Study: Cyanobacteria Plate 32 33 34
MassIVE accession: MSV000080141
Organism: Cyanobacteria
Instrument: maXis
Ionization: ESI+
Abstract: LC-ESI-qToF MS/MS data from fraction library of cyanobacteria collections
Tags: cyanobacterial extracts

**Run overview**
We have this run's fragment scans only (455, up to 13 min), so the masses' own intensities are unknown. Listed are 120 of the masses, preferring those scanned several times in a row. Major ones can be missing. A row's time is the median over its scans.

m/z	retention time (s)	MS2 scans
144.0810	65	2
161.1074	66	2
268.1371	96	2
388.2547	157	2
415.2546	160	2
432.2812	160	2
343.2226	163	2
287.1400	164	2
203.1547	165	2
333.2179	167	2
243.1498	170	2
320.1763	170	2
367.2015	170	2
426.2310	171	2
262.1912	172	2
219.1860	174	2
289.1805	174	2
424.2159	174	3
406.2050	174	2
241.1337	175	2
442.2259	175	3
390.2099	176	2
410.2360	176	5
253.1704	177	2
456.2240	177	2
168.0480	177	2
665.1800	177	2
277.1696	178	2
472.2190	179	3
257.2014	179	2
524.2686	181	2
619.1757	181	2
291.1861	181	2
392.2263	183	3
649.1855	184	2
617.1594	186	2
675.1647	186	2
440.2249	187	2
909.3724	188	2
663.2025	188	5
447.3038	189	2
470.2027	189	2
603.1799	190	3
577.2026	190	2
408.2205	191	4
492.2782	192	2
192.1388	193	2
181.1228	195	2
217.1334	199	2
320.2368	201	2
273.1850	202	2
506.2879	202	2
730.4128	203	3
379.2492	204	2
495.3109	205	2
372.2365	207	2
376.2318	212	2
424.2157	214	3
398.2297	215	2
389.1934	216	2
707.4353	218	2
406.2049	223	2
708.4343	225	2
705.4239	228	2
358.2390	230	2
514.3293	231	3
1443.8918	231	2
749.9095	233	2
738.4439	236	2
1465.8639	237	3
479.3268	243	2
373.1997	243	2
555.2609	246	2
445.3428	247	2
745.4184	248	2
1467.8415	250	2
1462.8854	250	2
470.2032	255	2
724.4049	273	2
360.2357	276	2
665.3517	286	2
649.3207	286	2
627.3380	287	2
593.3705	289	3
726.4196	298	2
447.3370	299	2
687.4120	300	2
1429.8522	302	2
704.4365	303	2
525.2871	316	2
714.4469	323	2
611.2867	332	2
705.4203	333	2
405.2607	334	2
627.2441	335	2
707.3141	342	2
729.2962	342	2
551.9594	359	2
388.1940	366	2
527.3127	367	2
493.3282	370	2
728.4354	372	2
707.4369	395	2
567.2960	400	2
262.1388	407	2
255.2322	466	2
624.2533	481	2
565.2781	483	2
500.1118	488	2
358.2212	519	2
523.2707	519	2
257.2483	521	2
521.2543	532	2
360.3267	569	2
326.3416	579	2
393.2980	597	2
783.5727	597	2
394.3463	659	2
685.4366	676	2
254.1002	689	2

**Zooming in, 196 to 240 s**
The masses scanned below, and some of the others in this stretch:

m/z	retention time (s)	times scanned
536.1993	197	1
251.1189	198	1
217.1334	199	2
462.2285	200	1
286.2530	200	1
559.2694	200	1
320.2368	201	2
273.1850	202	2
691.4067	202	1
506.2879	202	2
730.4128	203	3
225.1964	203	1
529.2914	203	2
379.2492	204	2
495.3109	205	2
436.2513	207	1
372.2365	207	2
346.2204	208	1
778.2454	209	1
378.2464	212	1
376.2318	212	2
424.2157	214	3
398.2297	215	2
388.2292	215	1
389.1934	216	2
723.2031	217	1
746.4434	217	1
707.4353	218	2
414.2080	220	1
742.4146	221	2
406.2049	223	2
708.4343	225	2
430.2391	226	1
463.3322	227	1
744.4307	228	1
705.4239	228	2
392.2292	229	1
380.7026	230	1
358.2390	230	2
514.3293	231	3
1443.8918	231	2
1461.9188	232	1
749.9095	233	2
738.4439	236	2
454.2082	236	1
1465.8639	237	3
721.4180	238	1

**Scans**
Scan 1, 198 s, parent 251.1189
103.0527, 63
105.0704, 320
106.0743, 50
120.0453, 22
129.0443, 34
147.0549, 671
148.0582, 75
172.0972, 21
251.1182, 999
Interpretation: Assigned product ions: 147.0549 C8H7N2O+, 129.0443 C8H5N2+, 105.0704 C8H9+. Ion C16H15N2O+, likely [M+H]+ of C16H14N2O; structure open.

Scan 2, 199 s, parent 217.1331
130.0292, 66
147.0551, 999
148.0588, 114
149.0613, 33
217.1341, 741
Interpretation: Ion C13H17N2O+, likely [M+H]+ of C13H16N2O; structure open. Class: Diazanaphthalenes.
Candidates for C13H16N2O [M+H]+, with the chance of each: 3-pentylquinazolin-4-one, CCCCCn1cnc2ccccc2c1=O 0.16 | CC(C)CCn1cnc2ccccc2c1=O (in silico) 0.15 | 4-pentoxyquinazoline, CCCCCOc1ncnc2ccccc12 0.06 | not listed 0.63

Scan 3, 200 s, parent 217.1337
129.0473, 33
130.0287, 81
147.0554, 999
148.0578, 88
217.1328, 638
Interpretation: Ion C13H17N2O+, likely [M+H]+ of C13H16N2O; structure open. Class: Diazanaphthalenes.
Candidates for C13H16N2O [M+H]+, with the chance of each: 3-pentylquinazolin-4-one, CCCCCn1cnc2ccccc2c1=O 0.16 | CC(C)CCn1cnc2ccccc2c1=O (in silico) 0.15 | 4-pentoxyquinazoline, CCCCCOc1ncnc2ccccc12 0.06 | not listed 0.63

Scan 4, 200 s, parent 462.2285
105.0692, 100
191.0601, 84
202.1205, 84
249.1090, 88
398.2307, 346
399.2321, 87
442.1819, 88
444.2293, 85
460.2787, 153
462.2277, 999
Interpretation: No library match. Formula: undetermined. Low-mass fragments fit 105.0692 C8H9+.

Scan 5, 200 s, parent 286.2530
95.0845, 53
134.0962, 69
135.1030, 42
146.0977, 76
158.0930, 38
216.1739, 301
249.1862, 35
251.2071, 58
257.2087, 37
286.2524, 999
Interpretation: Ion formula probably C20H32N+.

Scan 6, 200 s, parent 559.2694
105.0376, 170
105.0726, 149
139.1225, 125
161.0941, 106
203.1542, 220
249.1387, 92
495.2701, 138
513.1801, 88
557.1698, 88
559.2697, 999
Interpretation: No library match. Formula: undetermined. Low-mass fragments fit 139.1225 C8H15N2+.

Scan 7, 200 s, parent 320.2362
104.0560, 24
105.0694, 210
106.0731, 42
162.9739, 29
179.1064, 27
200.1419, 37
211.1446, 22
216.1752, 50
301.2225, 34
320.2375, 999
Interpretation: Peaks explained: 216.1752 C15H22N+, 105.0694 C8H9+. Ion formula probably C23H30N+.

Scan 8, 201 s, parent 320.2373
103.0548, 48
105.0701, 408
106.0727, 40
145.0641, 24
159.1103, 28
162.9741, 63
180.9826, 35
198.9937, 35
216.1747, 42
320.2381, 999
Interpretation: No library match. Tentative formulas, best first: C23H30N+, score 0.57. If C23H30N+: assigned product ions: 105.0701 C8H9+, 103.0548 C8H7+.

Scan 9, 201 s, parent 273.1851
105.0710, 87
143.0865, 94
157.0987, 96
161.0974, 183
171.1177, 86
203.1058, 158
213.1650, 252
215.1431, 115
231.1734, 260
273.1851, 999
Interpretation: Assigned ions: 231.1734 C16H23O+, 213.1650 C16H21+. Composition C18H25O2+; not identified further.

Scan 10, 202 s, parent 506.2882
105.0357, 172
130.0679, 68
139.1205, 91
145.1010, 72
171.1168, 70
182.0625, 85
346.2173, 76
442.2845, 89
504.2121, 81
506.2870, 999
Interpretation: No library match. Formula: undetermined. Low-mass fragments fit 171.1168 C13H15+, 145.1010 C11H13+.

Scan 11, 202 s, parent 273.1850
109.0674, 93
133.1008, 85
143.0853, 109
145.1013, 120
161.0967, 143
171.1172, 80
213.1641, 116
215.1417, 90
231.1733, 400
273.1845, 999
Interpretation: Assigned ions: 231.1733 C16H23O+, 215.1417 C15H19O+, 213.1641 C16H21+, 161.0967 C11H13O+, 145.1013 C11H13+, 143.0853 C11H11+. Composition C18H25O2+; not identified further.

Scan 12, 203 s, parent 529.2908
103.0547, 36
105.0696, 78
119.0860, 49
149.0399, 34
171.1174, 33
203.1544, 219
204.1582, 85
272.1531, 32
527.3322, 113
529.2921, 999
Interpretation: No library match. Formula: undetermined. Low-mass fragments fit 171.1174 C13H15+, 119.0860 C9H11+, 105.0696 C8H9+, 103.0547 C8H7+.

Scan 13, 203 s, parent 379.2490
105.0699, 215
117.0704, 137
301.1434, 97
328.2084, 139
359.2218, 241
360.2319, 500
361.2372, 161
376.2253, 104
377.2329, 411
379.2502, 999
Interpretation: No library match. Tentative formulas, best first: C23H31N4O+, score 0.41. Low-mass fragments fit 117.0704 C9H9+, 105.0699 C8H9+.

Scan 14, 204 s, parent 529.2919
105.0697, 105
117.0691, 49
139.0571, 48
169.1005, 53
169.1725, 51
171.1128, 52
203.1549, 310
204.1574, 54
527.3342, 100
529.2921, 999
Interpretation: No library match. Formula: undetermined. Low-mass fragments fit 169.1005 C13H13+, 117.0691 C9H9+, 105.0697 C8H9+.

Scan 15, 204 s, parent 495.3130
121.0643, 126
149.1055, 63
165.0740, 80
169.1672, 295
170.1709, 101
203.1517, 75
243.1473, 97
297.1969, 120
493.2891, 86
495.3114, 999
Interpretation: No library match. Formula: undetermined.

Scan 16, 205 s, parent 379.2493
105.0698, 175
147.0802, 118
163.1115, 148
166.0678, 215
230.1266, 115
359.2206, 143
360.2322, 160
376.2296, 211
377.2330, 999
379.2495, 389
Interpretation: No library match. Tentative formulas, best first: C23H31N4O+, score 0.12. Low-mass fragments fit 105.0698 C8H9+.

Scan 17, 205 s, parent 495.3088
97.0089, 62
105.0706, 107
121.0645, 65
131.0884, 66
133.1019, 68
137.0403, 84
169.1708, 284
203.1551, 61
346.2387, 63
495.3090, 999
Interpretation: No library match. Formula: undetermined. Low-mass fragments fit 169.1708 C10H21N2+, 133.1019 C10H13+, 105.0706 C8H9+.

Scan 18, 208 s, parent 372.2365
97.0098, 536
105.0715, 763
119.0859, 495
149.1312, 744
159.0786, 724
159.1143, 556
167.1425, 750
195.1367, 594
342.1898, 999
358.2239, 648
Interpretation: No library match. Formula: undetermined. Low-mass fragments fit 119.0859 C9H11+.

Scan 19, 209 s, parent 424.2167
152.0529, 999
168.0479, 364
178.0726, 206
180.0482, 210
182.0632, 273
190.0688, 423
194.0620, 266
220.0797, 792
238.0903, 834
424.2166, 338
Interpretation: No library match. Tentative formulas, best first: C22H34NO5S+, score 0.36.

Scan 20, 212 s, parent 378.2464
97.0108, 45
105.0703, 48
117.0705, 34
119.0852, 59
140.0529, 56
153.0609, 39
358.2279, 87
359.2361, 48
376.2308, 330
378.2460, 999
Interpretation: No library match. Tentative formulas, best first: C18H36NO7+, score 0.50; C22H36NO2S+, score 0.15. The first would be C18H35NO7 as [M+H]+. If C18H36NO7+: assigned ions: 119.0852 C9H11+, 117.0705 C9H9+, 105.0703 C8H9+.

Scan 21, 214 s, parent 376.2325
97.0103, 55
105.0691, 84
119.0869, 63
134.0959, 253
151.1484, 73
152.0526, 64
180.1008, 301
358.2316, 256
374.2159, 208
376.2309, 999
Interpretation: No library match. Formula: undetermined. Low-mass fragments fit 151.1484 C11H19+, 134.0959 C9H12N+, 105.0691 C8H9+.

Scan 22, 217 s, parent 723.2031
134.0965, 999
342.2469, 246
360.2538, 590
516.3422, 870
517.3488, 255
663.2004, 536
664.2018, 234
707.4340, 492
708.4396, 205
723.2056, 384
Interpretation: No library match. Formula: undetermined. Low-mass fragments fit 134.0965 C9H12N+.

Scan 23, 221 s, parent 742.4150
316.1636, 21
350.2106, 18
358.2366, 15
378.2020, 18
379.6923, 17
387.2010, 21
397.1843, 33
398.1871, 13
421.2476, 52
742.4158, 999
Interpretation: Ion C40H57N5NaO7+, likely [M+Na]+ of C40H57N5O7; structure open.

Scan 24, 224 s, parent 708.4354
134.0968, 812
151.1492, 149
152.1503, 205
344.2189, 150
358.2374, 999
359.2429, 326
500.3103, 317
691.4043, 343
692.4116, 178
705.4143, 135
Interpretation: Assigned product ions: 691.4043 C39H55N4O7+, 358.2374 C22H32NO3+, 344.2189 C16H30N3O5+, 134.0968 C9H12N+. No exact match. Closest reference: Carmabin B, COc1ccc(CC(C(N)=O)N(C)C(=O)C(C)N(C)C(=O)C(C)NC(=O)C(Cc2ccccc2)N(C)C(=O)C(C)CC(C)CCCCC(C)=O)cc1 ([M+H]+ 722.4487), shifted by -14.0157 (-CH2). That gives C39H57N5O7 ([M+H]+). The scaffold is a hypothesis.

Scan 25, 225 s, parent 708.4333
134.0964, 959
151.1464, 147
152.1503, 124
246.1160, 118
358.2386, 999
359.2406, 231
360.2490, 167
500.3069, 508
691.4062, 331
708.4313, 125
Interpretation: Peaks explained: 500.3069 C23H42N5O7+, 358.2386 C22H32NO3+, 134.0964 C9H12N+. Ion C39H58N5O7+, likely [M+H]+ of C39H57N5O7; structure open.

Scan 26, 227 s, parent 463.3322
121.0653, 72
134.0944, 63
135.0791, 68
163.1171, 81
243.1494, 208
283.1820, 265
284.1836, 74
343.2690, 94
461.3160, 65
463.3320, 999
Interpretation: Fragment formulas: 283.1820 C18H23N2O+, 243.1494 C15H19N2O+, 121.0653 C8H9O+. Ion formula probably C30H43N2O2+.

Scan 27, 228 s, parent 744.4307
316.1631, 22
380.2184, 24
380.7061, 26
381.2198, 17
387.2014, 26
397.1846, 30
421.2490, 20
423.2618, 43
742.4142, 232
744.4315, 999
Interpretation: Ion formula probably C40H59N5NaO7+.

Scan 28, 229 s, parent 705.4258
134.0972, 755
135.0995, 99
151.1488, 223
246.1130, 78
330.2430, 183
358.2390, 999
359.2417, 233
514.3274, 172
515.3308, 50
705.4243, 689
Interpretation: Assigned ions: 358.2390 C22H32NO3+, 151.1488 C11H19+, 134.0972 C9H12N+. Ion C40H57N4O7+, likely [M+H]+ of C40H56N4O7; structure open. Class: Carboxylic acids and derivatives.

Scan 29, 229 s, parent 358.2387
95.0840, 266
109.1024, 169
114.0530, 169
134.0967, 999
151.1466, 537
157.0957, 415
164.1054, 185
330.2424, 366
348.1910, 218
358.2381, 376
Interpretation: Composition C22H32NO3+; not identified further. Possibly formed in the source.

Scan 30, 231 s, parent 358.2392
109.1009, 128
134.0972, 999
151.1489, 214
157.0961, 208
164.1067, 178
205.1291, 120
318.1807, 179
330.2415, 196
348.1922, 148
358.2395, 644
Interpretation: Composition C22H32NO3+; not identified further. Possibly formed in the source.

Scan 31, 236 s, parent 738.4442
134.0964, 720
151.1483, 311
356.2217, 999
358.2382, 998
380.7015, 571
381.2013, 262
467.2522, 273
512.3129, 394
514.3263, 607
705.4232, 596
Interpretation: Peaks explained: 358.2382 C22H32NO3+, 356.2217 C22H30NO3+, 134.0964 C9H12N+. Ion C40H60N5O8+, likely [M+H]+ of C40H59N5O8; structure open.

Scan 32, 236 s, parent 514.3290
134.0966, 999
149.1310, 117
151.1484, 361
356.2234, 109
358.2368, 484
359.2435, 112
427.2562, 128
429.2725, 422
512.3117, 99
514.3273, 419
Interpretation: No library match. Formula: undetermined. Low-mass fragments fit 151.1484 C11H19+, 134.0966 C9H12N+.

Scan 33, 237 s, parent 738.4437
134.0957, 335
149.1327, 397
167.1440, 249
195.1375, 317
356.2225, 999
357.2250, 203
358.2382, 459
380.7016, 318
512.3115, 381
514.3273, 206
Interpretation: Peaks explained: 512.3115 C29H42N3O5+, 358.2382 C22H32NO3+, 356.2225 C22H30NO3+, 149.1327 C11H17+. Ion C40H60N5O8+, likely [M+H]+ of C40H59N5O8; structure open. Class: Carboxylic acids and derivatives.

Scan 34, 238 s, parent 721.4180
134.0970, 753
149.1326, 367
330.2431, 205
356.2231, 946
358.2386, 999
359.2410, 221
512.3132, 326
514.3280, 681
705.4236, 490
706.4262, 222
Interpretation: Ion formula probably C40H57N4O8+. Another ion of the same compound would help confirm this.

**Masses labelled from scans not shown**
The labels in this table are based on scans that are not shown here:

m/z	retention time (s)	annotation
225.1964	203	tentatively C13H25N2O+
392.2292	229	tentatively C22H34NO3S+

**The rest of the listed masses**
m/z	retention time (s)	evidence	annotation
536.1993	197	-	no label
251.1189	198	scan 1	probably C16H14N2O [M+H]+
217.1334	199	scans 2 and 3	probably C13H16N2O [M+H]+
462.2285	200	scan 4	no label
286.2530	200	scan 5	tentatively C20H32N+
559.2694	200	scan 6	no label
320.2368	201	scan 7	tentatively C23H30N+
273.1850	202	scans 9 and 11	C18H25O2+
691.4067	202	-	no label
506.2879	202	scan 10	no label
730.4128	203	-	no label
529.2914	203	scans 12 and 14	no label
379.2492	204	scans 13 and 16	no label
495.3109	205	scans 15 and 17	no label
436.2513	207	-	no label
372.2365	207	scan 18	no label
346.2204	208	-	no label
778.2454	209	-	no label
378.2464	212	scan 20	no label
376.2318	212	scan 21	no label
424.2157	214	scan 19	no label
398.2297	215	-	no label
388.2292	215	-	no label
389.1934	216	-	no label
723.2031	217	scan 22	no label
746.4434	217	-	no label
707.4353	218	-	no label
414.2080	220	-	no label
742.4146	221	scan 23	probably C40H57N5O7 [M+Na]+
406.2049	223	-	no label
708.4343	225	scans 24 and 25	probably C39H57N5O7 [M+H]+
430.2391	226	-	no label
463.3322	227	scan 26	tentatively C30H43N2O2+
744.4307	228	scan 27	tentatively C40H59N5NaO7+
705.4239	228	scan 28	probably C40H56N4O7 [M+H]+
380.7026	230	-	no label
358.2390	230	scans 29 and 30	probably C22H32NO3+
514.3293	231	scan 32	no label
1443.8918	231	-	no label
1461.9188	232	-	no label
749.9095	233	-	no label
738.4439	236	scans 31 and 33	probably C40H59N5O8 [M+H]+
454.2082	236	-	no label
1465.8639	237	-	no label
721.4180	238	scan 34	tentatively C40H57N4O8+